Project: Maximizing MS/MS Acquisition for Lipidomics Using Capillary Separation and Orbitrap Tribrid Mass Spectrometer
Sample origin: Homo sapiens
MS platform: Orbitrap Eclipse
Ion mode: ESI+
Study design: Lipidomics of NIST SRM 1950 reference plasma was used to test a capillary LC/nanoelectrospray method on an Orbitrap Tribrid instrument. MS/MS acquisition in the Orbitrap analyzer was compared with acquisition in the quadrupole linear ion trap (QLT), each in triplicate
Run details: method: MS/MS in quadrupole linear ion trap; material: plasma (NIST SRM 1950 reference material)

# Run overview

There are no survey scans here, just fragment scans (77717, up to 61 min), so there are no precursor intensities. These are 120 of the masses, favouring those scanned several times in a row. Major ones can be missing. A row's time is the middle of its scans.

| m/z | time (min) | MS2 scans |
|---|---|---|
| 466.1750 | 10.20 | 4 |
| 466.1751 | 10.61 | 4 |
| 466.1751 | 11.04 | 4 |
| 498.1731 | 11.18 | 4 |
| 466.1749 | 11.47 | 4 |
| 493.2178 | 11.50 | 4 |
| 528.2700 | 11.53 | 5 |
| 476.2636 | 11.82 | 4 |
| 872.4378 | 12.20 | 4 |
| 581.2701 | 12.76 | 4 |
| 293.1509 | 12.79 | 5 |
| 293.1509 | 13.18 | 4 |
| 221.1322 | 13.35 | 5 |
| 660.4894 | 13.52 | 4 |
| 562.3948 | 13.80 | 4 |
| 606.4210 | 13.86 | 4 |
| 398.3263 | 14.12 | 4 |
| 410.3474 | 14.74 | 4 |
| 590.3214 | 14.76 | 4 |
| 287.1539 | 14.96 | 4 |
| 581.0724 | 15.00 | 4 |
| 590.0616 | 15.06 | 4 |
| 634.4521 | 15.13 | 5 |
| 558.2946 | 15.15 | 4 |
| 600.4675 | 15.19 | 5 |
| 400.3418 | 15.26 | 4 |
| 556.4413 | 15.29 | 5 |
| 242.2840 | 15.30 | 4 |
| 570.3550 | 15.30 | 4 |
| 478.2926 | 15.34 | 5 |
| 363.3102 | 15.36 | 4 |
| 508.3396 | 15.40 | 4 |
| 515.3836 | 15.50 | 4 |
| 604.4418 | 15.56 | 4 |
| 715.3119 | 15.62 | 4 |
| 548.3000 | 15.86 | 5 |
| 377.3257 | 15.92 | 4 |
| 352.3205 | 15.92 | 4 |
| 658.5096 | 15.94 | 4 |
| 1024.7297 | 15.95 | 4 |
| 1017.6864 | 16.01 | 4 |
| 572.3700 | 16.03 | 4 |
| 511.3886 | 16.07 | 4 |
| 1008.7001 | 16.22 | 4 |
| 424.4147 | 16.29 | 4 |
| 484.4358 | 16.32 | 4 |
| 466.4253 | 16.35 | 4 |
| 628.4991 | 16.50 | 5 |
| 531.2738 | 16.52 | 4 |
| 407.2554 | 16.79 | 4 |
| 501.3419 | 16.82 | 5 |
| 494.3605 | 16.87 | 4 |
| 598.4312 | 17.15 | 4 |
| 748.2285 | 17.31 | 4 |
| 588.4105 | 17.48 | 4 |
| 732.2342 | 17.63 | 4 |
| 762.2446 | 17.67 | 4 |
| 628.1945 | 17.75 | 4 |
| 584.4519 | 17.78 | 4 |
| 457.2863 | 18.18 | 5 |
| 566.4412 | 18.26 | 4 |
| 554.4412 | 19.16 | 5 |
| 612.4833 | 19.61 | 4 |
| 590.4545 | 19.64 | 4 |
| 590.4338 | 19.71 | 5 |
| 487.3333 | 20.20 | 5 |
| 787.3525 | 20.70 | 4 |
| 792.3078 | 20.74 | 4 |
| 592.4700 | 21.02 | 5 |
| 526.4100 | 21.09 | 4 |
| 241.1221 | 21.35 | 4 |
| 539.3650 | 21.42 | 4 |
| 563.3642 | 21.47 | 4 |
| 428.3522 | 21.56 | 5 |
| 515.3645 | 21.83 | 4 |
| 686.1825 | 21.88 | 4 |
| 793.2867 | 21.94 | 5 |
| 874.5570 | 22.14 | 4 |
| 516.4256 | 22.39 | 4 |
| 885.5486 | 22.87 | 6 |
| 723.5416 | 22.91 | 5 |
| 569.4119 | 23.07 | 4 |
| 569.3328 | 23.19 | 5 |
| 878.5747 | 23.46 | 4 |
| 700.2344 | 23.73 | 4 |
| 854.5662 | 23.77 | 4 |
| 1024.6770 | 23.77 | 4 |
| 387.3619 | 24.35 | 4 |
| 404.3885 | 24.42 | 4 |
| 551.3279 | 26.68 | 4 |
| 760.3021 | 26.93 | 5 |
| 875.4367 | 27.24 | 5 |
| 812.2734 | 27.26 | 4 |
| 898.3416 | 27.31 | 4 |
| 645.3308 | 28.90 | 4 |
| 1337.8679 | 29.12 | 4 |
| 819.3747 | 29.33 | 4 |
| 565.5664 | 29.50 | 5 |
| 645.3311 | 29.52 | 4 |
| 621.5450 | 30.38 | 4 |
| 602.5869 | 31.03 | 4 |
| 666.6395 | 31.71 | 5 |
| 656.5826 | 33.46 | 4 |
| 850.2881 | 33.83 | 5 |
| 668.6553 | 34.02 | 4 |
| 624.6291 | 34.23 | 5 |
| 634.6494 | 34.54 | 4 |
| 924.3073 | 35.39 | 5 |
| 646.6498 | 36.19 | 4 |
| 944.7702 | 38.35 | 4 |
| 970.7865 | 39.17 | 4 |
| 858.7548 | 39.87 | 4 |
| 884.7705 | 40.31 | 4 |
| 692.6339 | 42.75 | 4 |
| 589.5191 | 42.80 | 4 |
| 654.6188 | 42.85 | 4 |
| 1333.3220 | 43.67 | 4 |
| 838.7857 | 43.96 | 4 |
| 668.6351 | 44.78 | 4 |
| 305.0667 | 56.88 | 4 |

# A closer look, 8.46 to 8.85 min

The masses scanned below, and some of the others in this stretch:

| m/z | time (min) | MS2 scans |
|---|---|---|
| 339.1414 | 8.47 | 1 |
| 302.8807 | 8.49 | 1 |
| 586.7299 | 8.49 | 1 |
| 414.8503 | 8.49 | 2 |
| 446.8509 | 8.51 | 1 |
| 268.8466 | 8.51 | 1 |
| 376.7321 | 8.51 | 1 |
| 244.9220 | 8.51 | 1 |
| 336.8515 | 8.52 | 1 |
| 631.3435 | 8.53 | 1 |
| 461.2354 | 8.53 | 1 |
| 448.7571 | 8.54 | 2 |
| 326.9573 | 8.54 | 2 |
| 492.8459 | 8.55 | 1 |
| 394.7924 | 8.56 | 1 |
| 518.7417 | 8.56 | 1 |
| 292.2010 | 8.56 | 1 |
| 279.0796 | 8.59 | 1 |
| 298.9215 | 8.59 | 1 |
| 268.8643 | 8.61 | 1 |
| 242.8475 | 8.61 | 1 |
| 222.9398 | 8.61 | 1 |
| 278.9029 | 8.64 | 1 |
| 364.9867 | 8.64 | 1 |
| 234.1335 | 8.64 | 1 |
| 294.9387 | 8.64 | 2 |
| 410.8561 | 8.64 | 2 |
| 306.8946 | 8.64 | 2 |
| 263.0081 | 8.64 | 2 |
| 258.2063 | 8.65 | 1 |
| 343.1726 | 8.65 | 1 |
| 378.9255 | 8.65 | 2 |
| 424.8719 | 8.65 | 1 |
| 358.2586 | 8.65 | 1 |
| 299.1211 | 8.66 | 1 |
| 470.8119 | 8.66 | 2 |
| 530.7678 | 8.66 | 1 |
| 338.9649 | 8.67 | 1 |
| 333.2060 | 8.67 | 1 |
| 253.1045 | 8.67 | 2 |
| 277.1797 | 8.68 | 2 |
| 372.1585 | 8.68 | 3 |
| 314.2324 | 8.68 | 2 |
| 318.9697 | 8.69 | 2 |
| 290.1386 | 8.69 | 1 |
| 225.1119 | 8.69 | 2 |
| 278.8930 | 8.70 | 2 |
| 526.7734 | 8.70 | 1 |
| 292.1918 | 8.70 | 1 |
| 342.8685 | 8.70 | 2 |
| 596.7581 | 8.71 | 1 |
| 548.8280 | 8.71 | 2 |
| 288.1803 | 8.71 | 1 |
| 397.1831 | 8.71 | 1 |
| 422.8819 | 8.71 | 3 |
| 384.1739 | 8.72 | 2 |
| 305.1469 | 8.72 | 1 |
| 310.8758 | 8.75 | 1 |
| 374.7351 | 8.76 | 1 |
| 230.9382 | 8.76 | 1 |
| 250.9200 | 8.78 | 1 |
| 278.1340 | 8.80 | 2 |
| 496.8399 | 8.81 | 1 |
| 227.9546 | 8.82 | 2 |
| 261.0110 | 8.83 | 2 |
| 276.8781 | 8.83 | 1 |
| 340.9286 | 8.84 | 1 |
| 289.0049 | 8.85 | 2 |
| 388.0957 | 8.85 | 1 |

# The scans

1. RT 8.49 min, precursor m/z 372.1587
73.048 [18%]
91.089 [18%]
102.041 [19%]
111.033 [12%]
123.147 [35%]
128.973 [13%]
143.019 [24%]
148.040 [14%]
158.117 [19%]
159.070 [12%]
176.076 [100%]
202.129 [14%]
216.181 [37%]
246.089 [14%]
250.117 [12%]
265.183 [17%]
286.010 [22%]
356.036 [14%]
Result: Ion formula probably C19H23ClN5O+. Much of the strong signal is not assigned to this ion.

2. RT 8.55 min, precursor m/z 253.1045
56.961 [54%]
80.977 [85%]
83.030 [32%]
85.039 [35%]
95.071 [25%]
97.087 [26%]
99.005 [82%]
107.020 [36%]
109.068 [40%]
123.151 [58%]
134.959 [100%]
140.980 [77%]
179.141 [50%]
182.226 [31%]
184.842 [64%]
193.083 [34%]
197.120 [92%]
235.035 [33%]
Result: Ion formula probably C11H18NaO5+. This spectrum alone may not be enough to confirm it. Much of the strong signal is not assigned to this ion.

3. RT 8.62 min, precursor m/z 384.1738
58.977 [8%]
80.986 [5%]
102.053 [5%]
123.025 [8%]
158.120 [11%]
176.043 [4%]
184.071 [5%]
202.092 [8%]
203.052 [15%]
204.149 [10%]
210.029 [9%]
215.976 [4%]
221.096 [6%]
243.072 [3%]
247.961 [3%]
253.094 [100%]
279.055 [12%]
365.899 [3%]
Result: Ion formula probably C21H26N3O2S+.

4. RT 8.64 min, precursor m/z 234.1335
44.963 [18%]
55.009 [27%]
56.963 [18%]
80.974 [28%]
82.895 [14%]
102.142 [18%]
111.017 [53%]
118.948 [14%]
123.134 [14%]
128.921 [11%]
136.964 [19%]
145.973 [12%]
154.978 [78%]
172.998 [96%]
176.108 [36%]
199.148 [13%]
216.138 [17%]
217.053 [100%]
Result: Ion formula probably C10H20NO5+. A better scan would help confirm this. Much of the strong signal is not assigned to this ion.

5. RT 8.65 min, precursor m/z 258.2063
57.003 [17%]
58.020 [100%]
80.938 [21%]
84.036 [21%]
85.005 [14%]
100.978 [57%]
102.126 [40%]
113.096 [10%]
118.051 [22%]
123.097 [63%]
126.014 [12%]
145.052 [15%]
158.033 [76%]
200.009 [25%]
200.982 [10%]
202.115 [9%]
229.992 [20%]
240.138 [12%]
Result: Ion formula probably C14H28NO3+. Much of the strong signal is not assigned to this ion.

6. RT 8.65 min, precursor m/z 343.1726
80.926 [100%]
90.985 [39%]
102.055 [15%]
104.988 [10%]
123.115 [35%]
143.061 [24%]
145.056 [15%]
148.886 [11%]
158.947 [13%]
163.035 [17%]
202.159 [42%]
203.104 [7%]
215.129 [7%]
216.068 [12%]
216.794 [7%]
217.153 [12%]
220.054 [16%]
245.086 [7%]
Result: Unknown.

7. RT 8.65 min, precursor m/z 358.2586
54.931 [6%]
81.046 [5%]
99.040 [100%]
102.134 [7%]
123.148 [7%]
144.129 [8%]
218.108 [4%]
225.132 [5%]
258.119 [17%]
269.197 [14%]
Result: Ion formula probably C19H36NO5+. A better scan would help confirm this. Much of the strong signal is not assigned to this ion.

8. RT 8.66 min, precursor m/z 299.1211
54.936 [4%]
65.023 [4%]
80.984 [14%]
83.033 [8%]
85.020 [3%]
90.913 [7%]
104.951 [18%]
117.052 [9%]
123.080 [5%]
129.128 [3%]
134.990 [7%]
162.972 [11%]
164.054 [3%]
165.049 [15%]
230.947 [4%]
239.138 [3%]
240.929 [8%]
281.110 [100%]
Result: Tentative formulas, best first: C17H19N2OS+ 0.48. Precursor loses H2O to 281.110.

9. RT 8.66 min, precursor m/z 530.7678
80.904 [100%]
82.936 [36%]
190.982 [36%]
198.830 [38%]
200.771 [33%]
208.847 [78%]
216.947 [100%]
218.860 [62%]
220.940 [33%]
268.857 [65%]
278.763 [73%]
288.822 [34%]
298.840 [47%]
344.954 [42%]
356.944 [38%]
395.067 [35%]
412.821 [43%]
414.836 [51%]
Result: Reads as inorganic or metal-containing ion.

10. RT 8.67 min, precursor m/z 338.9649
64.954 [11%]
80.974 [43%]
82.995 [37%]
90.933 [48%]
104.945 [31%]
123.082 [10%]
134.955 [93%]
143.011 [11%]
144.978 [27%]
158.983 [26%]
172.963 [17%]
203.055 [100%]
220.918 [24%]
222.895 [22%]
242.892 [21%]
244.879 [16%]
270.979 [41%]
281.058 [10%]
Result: Reads as inorganic or metal-containing ion.

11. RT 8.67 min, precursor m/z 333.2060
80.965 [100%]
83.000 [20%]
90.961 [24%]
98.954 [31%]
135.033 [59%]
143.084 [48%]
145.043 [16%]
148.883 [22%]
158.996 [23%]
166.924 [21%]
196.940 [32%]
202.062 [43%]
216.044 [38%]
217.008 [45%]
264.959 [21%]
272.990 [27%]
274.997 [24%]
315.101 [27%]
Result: Ion formula probably C20H29O4+. Much of the strong signal is not assigned to this ion.

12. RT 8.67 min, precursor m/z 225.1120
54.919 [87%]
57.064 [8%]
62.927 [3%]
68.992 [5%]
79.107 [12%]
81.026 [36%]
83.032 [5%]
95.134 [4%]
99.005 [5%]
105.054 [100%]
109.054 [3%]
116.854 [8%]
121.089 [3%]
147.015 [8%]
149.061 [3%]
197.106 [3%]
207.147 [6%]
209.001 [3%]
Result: Ion formula probably C12H17O4+.

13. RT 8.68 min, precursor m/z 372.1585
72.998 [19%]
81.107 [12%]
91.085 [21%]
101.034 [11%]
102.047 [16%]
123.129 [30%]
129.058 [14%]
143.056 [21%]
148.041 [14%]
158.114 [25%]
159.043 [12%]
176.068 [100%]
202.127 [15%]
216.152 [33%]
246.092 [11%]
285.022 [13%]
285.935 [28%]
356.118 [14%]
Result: Composition C19H23ClN5O+; not identified further. A better scan would help confirm this.

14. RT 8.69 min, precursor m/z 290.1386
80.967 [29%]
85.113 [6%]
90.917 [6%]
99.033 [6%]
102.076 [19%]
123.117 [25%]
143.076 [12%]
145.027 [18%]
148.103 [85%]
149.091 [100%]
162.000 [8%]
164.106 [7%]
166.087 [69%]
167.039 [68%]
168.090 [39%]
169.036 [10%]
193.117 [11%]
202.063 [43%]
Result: Ion formula probably C16H20NO4+. Much of the strong signal is not assigned to this ion.

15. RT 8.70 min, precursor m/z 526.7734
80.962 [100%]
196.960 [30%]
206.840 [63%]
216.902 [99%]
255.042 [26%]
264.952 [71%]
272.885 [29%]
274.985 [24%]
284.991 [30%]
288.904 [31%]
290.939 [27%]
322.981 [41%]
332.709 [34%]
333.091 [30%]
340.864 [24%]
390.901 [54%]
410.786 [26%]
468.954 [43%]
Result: Reads as inorganic or metal-containing ion.

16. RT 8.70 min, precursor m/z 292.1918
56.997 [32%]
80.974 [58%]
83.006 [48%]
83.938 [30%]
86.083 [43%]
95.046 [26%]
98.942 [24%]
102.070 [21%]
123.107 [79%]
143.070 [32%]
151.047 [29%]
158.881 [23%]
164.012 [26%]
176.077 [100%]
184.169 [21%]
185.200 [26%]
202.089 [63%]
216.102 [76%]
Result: No annotation.

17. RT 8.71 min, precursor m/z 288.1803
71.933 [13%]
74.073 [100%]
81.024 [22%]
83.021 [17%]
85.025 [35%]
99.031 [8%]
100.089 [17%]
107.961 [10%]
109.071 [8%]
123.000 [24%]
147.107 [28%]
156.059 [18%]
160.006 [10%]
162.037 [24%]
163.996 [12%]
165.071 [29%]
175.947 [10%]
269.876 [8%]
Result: Ion formula probably C14H26NO5+.

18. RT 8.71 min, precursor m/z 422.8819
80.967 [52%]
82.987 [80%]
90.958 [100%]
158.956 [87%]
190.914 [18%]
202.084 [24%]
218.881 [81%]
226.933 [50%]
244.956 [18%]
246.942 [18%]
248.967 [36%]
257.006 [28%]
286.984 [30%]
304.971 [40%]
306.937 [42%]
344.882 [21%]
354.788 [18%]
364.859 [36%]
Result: Reads as inorganic or metal-containing ion.

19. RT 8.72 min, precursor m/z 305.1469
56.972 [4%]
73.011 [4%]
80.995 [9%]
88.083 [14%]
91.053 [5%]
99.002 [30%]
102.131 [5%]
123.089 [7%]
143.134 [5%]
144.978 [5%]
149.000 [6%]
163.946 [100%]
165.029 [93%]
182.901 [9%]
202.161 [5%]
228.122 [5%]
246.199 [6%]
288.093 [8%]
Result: Composition C14H22N2NaO4+; not identified further. A better scan would help confirm this. Much of the strong signal is not assigned to this ion.

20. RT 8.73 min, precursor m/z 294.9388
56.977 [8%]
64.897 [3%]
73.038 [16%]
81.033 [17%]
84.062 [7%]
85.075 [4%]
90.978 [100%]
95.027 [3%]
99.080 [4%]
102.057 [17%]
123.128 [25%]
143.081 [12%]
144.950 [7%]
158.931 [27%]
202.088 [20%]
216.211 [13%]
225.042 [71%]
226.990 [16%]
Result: Reads as salt cluster ion. A better scan would help confirm this.

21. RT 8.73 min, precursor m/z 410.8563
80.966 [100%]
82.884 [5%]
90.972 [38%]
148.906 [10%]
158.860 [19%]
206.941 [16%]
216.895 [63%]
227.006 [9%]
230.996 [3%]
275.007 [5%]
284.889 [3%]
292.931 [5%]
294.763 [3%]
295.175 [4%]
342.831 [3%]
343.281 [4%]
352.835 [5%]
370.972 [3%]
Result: Reads as inorganic or metal-containing ion.

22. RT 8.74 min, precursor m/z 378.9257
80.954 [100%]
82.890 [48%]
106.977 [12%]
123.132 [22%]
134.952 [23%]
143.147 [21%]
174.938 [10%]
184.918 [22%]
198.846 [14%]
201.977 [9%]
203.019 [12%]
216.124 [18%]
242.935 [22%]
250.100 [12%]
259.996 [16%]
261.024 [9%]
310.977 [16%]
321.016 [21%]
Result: Reads as inorganic or metal-containing ion. A better scan would help confirm this.

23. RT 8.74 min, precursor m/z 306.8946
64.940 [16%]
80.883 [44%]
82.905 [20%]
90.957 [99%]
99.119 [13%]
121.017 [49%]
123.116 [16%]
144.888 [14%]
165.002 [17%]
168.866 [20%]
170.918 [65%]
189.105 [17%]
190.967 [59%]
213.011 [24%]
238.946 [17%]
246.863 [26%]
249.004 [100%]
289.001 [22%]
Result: Unassigned.

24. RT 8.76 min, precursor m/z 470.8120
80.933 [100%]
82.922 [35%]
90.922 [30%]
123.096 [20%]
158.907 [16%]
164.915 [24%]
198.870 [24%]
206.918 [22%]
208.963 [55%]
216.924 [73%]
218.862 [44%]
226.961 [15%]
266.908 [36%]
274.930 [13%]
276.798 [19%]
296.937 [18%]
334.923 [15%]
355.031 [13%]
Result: Reads as inorganic or metal-containing ion.

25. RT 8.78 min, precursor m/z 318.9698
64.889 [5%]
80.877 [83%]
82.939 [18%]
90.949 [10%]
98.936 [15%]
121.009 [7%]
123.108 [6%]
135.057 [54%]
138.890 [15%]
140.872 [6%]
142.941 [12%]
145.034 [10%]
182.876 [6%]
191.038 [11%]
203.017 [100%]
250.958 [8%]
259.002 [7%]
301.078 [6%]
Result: Reads as inorganic or metal-containing ion. A better scan would help confirm this.

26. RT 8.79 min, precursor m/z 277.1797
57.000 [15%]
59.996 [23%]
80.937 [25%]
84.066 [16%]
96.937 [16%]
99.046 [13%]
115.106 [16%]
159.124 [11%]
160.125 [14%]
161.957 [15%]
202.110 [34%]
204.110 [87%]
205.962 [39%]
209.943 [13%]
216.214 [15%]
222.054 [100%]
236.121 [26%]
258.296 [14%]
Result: Ion formula probably C17H25O3+. Much of the strong signal is not assigned to this ion.

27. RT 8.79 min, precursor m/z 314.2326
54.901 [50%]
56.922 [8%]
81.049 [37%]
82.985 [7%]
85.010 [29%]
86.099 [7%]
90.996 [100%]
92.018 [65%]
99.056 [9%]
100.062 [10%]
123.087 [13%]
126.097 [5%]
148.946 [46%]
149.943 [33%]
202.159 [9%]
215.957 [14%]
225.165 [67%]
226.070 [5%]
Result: Ion formula probably C17H32NO4+. A better scan would help confirm this. Much of the strong signal is not assigned to this ion.

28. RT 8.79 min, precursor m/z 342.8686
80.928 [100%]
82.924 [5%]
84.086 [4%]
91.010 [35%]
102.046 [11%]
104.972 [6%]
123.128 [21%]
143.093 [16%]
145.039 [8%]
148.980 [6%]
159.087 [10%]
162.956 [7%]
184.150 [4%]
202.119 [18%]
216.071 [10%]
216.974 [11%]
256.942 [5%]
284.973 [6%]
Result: Likely salt cluster ion: C3H3O6Cl2Na6+. A better scan would help confirm this.

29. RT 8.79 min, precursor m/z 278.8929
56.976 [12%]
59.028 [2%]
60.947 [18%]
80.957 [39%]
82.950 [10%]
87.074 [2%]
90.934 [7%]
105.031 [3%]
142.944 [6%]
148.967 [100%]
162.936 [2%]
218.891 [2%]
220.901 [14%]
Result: Reads as inorganic or metal-containing ion.

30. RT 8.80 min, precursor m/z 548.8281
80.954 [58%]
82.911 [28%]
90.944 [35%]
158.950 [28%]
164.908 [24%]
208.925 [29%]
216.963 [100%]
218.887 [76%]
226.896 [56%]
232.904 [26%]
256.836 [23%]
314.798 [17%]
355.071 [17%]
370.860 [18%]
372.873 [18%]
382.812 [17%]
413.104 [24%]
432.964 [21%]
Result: Reads as inorganic or metal-containing ion.

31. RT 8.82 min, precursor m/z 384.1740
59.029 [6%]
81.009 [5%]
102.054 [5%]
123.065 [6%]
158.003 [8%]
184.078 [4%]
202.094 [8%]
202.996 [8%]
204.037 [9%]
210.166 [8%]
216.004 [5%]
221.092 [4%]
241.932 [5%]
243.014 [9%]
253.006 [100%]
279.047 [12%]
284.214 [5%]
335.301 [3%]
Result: Composition C21H26N3O2S+; not identified further. A better scan would help confirm this. Much of the strong signal is not assigned to this ion.

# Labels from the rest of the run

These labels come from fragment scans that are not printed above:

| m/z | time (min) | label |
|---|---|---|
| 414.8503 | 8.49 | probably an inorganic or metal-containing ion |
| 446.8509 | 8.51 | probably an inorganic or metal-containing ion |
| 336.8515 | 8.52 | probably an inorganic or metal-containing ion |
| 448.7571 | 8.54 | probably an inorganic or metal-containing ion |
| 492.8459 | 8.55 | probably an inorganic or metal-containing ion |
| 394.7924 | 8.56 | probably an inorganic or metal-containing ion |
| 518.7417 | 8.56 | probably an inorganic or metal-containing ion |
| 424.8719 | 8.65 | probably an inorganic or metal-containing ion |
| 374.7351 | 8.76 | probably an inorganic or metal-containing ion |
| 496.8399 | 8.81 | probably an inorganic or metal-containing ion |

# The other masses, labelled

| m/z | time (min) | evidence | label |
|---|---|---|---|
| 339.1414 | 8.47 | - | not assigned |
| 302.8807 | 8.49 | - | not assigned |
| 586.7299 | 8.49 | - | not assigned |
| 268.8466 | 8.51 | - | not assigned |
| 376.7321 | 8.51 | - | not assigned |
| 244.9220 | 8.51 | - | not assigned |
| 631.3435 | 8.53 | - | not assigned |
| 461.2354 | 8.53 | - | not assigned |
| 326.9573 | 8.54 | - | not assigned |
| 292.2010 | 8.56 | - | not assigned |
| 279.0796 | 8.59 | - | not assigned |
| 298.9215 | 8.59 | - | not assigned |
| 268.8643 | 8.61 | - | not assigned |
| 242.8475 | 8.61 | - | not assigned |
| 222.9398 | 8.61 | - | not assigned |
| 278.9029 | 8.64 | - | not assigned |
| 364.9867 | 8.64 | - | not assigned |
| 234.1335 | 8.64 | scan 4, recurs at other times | tentatively C10H20NO5+ (the spectrum may be mixed) (perhaps background, or a peak's tail) |
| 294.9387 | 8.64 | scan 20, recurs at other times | probably a salt cluster ion (perhaps background, or a peak's tail) |
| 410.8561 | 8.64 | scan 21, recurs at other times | probably an inorganic or metal-containing ion (perhaps background, or a peak's tail) |
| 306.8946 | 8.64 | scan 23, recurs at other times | not assigned (perhaps background, or a peak's tail) |
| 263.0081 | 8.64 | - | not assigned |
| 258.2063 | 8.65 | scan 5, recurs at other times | tentatively C14H28NO3+ (the spectrum may be mixed) (perhaps background, or a peak's tail) |
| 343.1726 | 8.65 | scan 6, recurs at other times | not assigned (perhaps background, or a peak's tail) |
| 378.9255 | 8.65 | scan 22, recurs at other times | probably an inorganic or metal-containing ion (perhaps background, or a peak's tail) |
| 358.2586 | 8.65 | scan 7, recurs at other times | tentatively C19H36NO5+ (the spectrum may be mixed) (perhaps background, or a peak's tail) |
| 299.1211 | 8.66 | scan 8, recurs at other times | not assigned (perhaps background, or a peak's tail) |
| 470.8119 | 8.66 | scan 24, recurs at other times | probably an inorganic or metal-containing ion (perhaps background, or a peak's tail) |
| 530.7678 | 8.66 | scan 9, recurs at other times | probably an inorganic or metal-containing ion (perhaps background, or a peak's tail) |
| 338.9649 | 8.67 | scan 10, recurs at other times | probably an inorganic or metal-containing ion (perhaps background, or a peak's tail) |
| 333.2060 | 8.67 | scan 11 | tentatively C20H29O4+ (the spectrum may be mixed) |
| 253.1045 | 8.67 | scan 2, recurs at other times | tentatively C11H18NaO5+ (the spectrum may be mixed) (perhaps background, or a peak's tail) |
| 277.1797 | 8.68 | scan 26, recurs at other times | tentatively C17H25O3+ (the spectrum may be mixed) (perhaps background, or a peak's tail) |
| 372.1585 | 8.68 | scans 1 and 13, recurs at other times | tentatively C19H23ClN5O+ (the spectrum may be mixed) (perhaps background, or a peak's tail) |
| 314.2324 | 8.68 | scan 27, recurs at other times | tentatively C17H32NO4+ (the spectrum may be mixed) (perhaps background, or a peak's tail) |
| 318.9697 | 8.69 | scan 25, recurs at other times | probably an inorganic or metal-containing ion (perhaps background, or a peak's tail) |
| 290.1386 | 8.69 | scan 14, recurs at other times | tentatively C16H20NO4+ (the spectrum may be mixed) (perhaps background, or a peak's tail) |
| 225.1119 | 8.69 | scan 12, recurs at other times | tentatively C12H17O4+ (perhaps background, or a peak's tail) |
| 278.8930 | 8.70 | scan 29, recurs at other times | probably an inorganic or metal-containing ion (perhaps background, or a peak's tail) |
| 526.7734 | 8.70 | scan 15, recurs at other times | probably an inorganic or metal-containing ion (perhaps background, or a peak's tail) |
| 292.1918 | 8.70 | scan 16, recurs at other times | not assigned (perhaps background, or a peak's tail) |
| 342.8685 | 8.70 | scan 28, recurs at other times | probably a salt cluster ion (perhaps background, or a peak's tail) |
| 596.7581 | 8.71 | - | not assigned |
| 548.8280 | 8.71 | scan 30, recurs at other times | probably an inorganic or metal-containing ion (perhaps background, or a peak's tail) |
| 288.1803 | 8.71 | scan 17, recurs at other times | tentatively C14H26NO5+ (perhaps background, or a peak's tail) |
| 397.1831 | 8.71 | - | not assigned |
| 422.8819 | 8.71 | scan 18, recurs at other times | probably an inorganic or metal-containing ion (perhaps background, or a peak's tail) |
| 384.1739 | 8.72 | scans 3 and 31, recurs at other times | tentatively C21H26N3O2S+ (perhaps background, or a peak's tail) |
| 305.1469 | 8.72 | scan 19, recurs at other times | probably C14H22N2NaO4+ (the spectrum may be mixed) (perhaps background, or a peak's tail) |
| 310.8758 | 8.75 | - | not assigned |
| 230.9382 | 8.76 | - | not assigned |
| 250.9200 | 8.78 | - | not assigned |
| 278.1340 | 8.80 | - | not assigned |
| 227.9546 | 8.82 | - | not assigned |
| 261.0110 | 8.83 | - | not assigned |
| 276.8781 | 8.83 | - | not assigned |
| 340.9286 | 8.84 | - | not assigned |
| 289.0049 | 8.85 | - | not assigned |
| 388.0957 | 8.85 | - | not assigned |